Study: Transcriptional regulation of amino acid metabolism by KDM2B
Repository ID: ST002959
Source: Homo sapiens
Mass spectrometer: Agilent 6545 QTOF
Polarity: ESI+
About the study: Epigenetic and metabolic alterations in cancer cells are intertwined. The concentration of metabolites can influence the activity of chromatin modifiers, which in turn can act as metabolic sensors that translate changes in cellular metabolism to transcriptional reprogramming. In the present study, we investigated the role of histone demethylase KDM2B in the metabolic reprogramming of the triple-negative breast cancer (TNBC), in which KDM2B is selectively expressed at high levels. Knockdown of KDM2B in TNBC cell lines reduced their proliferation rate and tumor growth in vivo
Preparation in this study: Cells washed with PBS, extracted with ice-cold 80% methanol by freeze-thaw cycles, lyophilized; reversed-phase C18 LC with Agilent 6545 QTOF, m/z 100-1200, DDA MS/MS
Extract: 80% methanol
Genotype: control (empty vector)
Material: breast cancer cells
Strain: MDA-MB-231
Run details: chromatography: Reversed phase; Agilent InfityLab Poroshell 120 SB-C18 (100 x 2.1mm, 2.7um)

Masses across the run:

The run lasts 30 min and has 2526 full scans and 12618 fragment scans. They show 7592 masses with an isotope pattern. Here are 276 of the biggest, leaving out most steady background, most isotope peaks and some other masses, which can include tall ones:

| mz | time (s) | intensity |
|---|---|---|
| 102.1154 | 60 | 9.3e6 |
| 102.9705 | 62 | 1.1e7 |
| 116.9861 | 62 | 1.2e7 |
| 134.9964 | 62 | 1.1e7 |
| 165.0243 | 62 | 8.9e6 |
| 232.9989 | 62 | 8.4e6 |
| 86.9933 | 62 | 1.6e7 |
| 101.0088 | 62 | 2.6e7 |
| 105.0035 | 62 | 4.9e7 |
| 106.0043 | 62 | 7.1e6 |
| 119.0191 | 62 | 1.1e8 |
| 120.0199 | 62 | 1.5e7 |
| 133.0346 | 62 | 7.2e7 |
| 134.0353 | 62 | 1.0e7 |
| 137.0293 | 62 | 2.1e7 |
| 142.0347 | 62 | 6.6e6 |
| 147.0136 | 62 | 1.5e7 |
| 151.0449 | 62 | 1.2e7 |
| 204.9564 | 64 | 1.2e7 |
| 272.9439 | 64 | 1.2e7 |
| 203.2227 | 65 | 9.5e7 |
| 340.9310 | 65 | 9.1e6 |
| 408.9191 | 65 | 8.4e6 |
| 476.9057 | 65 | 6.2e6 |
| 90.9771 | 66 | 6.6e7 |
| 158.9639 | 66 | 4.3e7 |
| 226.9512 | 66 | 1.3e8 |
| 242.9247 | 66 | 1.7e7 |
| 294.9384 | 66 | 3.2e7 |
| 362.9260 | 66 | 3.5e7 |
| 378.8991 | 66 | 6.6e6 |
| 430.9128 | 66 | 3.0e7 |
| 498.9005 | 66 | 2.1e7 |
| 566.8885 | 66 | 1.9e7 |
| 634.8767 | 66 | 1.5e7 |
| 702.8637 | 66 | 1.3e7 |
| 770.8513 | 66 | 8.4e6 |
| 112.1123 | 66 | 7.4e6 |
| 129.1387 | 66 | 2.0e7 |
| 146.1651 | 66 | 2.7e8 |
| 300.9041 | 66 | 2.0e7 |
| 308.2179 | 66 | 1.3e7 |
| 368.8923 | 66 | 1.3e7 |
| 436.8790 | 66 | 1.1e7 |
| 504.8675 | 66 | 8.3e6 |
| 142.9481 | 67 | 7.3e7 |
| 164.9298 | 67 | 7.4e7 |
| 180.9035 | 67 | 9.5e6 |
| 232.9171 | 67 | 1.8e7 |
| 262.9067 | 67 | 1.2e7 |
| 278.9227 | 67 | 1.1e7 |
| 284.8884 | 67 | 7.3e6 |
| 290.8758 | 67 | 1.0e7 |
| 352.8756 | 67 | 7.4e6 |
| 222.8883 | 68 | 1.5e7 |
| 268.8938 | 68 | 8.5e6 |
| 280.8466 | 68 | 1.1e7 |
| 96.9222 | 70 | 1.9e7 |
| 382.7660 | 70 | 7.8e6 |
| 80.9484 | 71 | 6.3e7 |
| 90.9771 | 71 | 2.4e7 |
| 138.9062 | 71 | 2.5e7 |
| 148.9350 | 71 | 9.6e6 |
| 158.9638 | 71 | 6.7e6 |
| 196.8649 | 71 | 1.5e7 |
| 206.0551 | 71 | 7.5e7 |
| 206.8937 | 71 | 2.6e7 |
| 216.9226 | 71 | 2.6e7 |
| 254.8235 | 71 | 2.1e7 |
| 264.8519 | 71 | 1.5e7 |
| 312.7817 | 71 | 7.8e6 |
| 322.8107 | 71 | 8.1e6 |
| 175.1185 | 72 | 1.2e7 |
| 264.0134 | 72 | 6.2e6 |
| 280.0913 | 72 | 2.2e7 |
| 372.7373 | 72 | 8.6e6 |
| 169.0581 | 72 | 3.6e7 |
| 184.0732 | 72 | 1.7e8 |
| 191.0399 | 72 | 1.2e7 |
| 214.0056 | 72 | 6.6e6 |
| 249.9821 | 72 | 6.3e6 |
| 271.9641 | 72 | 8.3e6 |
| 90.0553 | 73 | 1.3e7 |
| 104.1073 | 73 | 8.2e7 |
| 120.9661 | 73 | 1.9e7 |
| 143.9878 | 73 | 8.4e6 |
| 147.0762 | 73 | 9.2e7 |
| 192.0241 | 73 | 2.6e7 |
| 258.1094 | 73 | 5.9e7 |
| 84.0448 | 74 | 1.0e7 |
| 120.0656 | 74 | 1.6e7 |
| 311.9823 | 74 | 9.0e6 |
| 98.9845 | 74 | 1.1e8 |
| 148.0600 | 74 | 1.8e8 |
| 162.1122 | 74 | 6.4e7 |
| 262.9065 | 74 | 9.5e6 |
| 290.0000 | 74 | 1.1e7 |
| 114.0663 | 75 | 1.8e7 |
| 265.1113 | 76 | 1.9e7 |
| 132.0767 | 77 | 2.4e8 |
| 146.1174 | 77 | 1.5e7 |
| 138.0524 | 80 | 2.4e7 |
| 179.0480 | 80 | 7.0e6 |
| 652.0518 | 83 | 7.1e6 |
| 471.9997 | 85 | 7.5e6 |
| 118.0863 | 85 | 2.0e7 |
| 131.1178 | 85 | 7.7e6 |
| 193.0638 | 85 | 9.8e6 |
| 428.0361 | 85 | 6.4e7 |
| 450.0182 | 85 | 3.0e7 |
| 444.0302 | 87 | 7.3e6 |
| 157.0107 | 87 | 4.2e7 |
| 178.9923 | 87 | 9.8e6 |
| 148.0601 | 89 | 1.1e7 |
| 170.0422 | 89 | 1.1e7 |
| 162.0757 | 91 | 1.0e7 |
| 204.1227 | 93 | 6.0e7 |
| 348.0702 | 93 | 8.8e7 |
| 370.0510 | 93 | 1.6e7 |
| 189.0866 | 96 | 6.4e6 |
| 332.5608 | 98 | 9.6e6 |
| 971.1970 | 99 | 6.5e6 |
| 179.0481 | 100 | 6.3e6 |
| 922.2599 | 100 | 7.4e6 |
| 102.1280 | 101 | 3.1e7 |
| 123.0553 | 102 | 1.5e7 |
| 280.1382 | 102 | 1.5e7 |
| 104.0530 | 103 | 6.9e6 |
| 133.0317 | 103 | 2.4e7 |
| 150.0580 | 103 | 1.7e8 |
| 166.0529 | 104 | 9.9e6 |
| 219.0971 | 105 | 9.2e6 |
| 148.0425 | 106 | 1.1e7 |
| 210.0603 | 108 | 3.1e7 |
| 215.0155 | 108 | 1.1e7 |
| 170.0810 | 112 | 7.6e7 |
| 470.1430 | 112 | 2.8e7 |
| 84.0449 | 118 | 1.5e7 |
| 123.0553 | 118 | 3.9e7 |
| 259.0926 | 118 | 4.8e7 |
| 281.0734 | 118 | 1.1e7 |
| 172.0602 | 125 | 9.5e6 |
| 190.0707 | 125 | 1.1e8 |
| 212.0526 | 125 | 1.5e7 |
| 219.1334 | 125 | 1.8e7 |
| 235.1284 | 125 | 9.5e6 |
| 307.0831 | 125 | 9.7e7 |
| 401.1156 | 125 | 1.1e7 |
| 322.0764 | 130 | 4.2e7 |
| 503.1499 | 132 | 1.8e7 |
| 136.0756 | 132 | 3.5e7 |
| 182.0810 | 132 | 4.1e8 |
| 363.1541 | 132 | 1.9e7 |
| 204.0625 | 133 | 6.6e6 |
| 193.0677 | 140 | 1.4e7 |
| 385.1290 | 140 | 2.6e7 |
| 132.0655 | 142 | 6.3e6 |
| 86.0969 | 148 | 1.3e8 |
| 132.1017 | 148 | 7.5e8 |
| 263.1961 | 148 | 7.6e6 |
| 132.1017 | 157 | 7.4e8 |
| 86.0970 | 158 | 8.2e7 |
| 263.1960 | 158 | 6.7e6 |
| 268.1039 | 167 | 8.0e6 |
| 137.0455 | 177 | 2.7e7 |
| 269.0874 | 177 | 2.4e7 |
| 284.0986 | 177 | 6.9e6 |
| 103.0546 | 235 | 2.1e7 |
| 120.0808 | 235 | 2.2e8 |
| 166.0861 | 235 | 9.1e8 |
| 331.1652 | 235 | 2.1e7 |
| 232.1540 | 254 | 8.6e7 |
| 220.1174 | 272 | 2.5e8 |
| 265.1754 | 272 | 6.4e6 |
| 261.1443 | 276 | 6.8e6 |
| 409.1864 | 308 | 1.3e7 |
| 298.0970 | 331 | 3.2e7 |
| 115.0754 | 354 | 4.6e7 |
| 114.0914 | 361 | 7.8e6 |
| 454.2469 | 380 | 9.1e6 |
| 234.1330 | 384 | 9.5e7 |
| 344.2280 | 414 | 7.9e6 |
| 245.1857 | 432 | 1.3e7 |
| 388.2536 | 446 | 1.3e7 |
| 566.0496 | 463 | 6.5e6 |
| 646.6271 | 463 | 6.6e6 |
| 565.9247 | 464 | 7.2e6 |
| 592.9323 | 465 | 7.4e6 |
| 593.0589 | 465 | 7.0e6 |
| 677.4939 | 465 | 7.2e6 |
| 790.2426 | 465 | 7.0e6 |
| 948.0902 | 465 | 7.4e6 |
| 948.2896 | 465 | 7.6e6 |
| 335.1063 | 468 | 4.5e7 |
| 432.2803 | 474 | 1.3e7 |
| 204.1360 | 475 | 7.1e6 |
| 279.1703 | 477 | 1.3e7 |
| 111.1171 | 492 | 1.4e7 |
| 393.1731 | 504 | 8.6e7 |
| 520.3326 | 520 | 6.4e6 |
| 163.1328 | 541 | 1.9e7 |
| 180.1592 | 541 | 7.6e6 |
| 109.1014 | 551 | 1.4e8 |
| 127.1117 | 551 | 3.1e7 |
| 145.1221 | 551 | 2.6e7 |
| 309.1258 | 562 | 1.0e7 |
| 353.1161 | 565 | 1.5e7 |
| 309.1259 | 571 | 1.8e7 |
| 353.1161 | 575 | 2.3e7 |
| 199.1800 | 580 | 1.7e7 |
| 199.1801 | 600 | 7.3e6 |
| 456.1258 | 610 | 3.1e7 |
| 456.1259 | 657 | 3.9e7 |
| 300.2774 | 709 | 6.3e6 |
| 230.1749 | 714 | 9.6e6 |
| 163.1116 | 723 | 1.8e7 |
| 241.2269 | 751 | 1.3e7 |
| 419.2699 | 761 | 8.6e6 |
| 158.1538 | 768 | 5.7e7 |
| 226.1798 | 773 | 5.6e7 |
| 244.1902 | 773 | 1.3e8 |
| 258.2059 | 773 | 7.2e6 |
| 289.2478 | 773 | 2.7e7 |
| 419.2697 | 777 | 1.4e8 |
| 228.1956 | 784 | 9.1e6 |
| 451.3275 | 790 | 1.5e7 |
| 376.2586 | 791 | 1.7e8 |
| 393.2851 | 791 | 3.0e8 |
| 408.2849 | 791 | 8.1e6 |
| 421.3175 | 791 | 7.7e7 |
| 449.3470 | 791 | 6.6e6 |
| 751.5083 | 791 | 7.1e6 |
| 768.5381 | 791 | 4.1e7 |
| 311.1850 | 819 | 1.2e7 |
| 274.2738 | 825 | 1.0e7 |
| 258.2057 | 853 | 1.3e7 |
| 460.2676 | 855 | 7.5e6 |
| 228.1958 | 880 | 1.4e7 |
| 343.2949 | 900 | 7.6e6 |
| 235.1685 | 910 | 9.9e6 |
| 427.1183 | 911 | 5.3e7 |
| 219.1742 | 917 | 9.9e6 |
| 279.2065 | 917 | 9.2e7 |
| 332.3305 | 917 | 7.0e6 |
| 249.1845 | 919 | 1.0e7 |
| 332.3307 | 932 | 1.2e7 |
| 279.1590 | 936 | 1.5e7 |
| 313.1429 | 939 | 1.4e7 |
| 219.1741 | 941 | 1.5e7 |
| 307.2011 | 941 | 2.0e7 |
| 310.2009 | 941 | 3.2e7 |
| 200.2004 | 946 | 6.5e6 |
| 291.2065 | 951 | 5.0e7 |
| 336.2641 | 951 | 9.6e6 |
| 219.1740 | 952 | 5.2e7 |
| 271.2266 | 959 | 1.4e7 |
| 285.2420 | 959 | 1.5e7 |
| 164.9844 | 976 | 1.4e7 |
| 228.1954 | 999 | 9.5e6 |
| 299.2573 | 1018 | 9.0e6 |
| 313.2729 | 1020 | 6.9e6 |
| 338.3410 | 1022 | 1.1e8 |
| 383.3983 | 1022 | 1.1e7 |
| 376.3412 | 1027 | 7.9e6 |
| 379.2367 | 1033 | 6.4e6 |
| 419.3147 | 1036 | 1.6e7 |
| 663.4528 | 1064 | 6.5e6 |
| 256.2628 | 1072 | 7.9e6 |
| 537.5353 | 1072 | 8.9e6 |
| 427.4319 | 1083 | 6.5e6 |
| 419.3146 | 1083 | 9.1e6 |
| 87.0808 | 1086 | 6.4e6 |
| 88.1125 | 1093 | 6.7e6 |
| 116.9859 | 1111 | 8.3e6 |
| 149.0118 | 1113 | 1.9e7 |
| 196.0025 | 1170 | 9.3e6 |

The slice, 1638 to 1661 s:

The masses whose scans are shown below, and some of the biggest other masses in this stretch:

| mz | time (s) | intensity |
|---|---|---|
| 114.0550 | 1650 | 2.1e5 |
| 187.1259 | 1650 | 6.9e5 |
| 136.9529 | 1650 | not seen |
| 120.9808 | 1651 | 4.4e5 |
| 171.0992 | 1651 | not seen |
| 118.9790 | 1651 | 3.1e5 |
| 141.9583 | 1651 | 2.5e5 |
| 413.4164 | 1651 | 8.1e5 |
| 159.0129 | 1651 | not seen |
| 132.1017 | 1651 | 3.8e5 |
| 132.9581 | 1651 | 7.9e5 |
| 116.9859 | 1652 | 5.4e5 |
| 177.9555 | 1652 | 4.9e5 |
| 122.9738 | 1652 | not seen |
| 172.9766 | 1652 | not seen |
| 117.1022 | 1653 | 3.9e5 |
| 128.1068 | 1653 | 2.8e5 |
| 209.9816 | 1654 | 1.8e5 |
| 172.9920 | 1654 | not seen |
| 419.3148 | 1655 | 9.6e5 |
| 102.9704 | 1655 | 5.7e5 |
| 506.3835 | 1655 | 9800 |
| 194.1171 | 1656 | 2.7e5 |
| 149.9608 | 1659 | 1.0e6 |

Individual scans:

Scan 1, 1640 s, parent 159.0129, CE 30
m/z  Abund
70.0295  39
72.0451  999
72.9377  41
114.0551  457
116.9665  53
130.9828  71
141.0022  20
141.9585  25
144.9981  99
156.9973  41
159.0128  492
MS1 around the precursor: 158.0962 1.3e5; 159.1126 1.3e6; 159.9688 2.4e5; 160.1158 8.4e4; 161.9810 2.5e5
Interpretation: Likely inorganic or metal-containing ion. A better scan would help confirm this. Confidence 0.78.

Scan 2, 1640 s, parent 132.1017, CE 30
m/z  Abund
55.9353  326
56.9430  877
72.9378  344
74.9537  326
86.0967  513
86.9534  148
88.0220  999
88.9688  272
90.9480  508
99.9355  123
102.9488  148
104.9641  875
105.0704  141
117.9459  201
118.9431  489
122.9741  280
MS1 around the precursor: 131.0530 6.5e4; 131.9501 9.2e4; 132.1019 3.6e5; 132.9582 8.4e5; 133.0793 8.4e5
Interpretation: Ion formula C6H14NO2+; adduct and structure open. Some main peaks are unassigned, so the spectrum may be mixed.

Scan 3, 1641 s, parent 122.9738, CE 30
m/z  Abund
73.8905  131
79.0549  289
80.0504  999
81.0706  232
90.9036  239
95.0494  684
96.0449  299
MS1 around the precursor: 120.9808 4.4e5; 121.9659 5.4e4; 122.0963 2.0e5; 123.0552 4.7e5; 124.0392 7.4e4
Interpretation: Formula: undetermined. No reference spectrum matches.

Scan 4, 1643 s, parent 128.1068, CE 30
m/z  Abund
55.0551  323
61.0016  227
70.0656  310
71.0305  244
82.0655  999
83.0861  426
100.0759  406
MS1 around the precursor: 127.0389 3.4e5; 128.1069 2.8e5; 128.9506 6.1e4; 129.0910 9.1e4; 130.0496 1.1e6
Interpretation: Likely formula C7H13NO ([M+H]+, ion C7H14NO+). Confidence 0.78.
Peaks: 100.0759 = C5H10NO+ (loss of C2H4) | 83.0861 = C6H11+ (loss of CH3NO) | 82.0655 = C5H8N+ (loss of C2H6O) | 70.0656 = C4H8N+ (loss of C3H6O) | 55.0551 = C4H7+ (loss of C3H7NO)
Possible structures for C7H13NO [M+H]+ (probability): N-Cyclohexylformamide, O=CNC1CCCCC1 (0.27) | something else (0.73)

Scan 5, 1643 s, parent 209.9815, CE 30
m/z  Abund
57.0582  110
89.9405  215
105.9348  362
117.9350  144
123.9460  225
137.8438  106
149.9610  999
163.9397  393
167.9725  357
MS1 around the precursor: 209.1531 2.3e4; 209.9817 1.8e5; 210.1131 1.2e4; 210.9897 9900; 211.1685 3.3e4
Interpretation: Likely inorganic or metal-containing ion. Confidence 0.80.

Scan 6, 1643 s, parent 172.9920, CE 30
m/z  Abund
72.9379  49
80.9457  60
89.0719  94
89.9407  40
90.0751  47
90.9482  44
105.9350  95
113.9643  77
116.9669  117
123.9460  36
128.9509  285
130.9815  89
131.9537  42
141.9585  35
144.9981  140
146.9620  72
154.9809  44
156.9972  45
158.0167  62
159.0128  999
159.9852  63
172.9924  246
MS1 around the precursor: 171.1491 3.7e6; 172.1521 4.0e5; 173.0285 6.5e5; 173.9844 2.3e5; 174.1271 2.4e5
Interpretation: Likely inorganic or metal-containing ion. Confidence 0.80.

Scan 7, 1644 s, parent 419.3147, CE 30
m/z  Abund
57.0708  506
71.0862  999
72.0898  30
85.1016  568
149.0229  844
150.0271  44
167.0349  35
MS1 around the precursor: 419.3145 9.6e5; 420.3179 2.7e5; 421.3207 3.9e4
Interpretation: Small ions: 85.1016 C6H13+, 71.0862 C5H11+. Formula: undetermined. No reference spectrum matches.

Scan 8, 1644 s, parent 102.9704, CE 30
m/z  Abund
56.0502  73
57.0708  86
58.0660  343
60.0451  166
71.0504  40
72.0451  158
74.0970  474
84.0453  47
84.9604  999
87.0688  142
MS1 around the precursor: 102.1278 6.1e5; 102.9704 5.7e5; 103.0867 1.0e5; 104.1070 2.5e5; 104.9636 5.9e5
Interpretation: Mass differences fit H2O to 84.9604. Formula: undetermined. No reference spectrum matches.

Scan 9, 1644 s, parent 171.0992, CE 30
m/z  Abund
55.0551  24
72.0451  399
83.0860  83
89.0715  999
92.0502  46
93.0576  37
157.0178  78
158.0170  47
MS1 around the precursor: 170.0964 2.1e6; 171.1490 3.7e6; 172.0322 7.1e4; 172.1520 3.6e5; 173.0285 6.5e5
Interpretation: Ion formula C12H12N+; adduct and structure open. The selected precursor is its M+1 isotope peak.

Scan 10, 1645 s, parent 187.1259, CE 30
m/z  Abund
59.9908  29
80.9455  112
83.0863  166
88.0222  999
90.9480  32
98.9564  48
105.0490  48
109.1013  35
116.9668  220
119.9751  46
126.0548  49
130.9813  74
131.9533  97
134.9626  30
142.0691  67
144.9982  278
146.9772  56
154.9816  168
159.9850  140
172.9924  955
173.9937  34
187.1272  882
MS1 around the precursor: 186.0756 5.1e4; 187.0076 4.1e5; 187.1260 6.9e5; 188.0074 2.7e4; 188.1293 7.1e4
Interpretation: Likely formula C9H18N2S ([M+H]+, ion C9H19N2S+).

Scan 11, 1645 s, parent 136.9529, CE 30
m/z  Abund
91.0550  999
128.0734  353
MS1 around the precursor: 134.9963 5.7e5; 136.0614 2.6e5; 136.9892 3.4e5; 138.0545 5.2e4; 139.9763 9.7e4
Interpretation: Likely iron adduct ion: FeCH5O4+. A better scan would help confirm this. Confidence 0.93.

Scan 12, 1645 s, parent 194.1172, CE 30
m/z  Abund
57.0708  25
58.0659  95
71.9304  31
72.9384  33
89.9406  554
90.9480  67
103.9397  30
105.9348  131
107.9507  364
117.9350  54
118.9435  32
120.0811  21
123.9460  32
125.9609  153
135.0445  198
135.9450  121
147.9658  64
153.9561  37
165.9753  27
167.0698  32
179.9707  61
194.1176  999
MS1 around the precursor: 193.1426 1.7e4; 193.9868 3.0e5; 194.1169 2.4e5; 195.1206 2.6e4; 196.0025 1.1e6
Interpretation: Tentative composition C11H16NO2+. Some main peaks are unassigned, so the spectrum may be mixed. The spectrum may be mixed.

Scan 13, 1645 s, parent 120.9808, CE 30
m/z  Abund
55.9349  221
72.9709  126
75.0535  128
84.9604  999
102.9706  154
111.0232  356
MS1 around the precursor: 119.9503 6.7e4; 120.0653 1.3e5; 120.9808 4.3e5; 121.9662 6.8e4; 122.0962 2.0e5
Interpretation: Likely inorganic or metal-containing ion. A better scan would help confirm this. Confidence 0.78.

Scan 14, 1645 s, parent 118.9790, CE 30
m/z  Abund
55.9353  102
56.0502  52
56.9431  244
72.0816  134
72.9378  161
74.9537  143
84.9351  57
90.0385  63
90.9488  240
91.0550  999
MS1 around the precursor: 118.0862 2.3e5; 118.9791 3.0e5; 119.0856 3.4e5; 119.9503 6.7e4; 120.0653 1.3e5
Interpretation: Likely inorganic or metal-containing ion. Confidence 0.80. The spectrum may be mixed.

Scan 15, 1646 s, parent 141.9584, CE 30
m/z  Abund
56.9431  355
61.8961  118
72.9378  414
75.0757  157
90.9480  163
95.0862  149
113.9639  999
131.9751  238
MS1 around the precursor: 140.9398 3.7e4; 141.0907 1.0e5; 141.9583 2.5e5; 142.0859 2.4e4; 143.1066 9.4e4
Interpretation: Likely inorganic or metal-containing ion. Confidence 0.80.

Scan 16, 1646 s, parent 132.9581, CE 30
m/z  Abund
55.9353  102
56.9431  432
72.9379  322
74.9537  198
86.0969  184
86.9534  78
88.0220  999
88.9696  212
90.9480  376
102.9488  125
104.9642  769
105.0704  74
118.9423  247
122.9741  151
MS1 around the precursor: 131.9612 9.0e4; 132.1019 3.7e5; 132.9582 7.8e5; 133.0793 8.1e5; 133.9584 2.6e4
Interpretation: Likely inorganic or metal-containing ion. Confidence 0.80. The spectrum may be mixed.

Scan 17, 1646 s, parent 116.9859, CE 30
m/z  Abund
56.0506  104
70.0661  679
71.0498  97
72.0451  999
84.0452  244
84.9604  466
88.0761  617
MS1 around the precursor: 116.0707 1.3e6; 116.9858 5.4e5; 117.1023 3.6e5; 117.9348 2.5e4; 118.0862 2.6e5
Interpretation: Mass differences fit CH4O to 84.9604. Formula: undetermined. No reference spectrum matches.

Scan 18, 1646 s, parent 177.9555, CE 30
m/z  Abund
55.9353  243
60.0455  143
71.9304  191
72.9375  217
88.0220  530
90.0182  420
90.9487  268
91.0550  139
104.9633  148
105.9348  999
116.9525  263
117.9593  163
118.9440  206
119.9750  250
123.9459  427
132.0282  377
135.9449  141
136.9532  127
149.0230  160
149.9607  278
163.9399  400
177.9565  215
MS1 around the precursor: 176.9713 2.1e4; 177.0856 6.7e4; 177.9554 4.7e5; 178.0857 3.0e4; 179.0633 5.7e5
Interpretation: Likely inorganic or metal-containing ion. Confidence 0.80.

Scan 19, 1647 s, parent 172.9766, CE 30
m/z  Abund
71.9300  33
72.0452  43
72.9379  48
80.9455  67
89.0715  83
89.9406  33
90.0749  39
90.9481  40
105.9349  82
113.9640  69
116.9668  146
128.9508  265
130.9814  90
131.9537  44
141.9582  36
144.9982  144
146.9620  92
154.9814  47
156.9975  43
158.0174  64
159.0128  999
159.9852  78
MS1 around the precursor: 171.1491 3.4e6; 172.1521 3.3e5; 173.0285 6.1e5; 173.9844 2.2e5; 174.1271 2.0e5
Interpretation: Likely inorganic or metal-containing ion. Confidence 0.80.

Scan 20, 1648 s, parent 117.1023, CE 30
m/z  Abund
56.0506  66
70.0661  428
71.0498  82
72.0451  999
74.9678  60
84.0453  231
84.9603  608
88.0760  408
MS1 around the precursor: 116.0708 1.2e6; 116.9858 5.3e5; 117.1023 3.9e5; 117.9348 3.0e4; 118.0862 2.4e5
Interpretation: Likely formula C5H12N2O ([M+H]+, ion C5H13N2O+). Confidence 0.90. The spectrum may be mixed.
Peaks: 88.0760 = C4H10NO+ (loss of CH3N) | 72.0451 = C3H6NO+ (loss of C2H7N) | 71.0498 = C4H7O+ (loss of CH6N2) | 70.0661 = C4H8N+ (loss of CH5NO) | 56.0506 = C3H6N+ (loss of C2H7NO)
Possible structures for C5H12N2O [M+H]+ (probability): Tetramethylurea, CN(C)C(=O)N(C)C (0.56) | something else (0.44)

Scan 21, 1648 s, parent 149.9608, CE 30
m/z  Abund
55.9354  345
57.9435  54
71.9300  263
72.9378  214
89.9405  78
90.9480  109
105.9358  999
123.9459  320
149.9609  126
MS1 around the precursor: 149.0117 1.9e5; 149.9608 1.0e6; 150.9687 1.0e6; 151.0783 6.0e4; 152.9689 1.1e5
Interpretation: Likely inorganic or metal-containing ion. Confidence 0.80.

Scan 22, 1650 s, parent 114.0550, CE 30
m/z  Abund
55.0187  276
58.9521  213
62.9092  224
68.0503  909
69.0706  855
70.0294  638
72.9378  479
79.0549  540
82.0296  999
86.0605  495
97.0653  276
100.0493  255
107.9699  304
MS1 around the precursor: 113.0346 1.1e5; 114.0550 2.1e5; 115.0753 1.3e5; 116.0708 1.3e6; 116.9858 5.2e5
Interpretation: Tentative composition C5H8NO2+. Confidence 0.64.
Peaks: 86.0605 = C4H8NO+ (loss of CO) | 82.0296 = C4H4NO+ (loss of CH4O) | 70.0294 = C3H4NO+ (loss of C2H4O) | 68.0503 = C4H6N+ (loss of CH2O2) | 55.0187 = C3H3O+ (loss of C2H5NO)

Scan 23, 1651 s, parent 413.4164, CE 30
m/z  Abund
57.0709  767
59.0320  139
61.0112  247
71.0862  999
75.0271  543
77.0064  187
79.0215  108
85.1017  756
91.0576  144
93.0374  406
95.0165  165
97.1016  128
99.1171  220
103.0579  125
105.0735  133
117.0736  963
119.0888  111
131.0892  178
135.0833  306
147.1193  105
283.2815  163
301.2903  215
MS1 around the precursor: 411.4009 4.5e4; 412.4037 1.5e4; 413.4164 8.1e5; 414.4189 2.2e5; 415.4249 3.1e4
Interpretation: Small ions: 99.1171 C7H15+, 97.1016 C7H13+, 85.1017 C6H13+, 71.0862 C5H11+. Formula: undetermined. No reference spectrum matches.

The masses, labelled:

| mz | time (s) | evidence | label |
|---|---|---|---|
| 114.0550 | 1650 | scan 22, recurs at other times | tentatively C5H8NO2+ (perhaps background, or a peak's tail) |
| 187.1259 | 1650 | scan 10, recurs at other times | probably C9H18N2S [M+H]+ (perhaps background, or a peak's tail) |
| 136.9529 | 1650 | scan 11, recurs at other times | probably an iron adduct ion (not in the survey scan, so doubtful) (perhaps background, or a peak's tail) |
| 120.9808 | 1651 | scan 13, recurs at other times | probably an inorganic or metal-containing ion (perhaps background, or a peak's tail) |
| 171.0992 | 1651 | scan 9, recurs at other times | perhaps an isotope peak of C12H12N+ (not in the survey scan, so doubtful) (perhaps background, or a peak's tail) |
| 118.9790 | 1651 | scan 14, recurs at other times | probably an inorganic or metal-containing ion (perhaps background, or a peak's tail) |
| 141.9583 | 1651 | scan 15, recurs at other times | probably an inorganic or metal-containing ion (perhaps background, or a peak's tail) |
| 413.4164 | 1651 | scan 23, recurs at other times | unlabelled (perhaps background, or a peak's tail) |
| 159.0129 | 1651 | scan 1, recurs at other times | probably an inorganic or metal-containing ion (not in the survey scan, so doubtful) (perhaps background, or a peak's tail) |
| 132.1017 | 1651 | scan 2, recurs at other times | probably C6H14NO2+ (the spectrum may be mixed) (perhaps background, or a peak's tail) |
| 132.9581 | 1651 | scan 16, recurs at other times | probably an inorganic or metal-containing ion (perhaps background, or a peak's tail) |
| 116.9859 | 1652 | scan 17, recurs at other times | unlabelled (perhaps background, or a peak's tail) |
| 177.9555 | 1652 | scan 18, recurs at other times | probably an inorganic or metal-containing ion (perhaps background, or a peak's tail) |
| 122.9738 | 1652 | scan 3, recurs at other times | unlabelled (perhaps background, or a peak's tail) |
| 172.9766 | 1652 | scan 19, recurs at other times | probably an inorganic or metal-containing ion (not in the survey scan, so doubtful) (perhaps background, or a peak's tail) |
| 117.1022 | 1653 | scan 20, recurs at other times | probably C5H12N2O [M+H]+ (the spectrum may be mixed) (perhaps background, or a peak's tail) |
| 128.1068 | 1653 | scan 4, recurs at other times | probably C7H13NO [M+H]+ (perhaps background, or a peak's tail) |
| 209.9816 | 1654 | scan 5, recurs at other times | probably an inorganic or metal-containing ion (perhaps background, or a peak's tail) |
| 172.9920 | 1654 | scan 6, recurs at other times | probably an inorganic or metal-containing ion (not in the survey scan, so doubtful) (perhaps background, or a peak's tail) |
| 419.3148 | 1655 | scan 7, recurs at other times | unlabelled (perhaps background, or a peak's tail) |
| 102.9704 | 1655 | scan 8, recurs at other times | unlabelled (perhaps background, or a peak's tail) |
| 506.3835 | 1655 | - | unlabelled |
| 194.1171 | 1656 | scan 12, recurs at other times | tentatively C11H16NO2+ (the spectrum may be mixed) (perhaps background, or a peak's tail) |
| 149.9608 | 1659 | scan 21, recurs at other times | probably an inorganic or metal-containing ion (perhaps background, or a peak's tail) |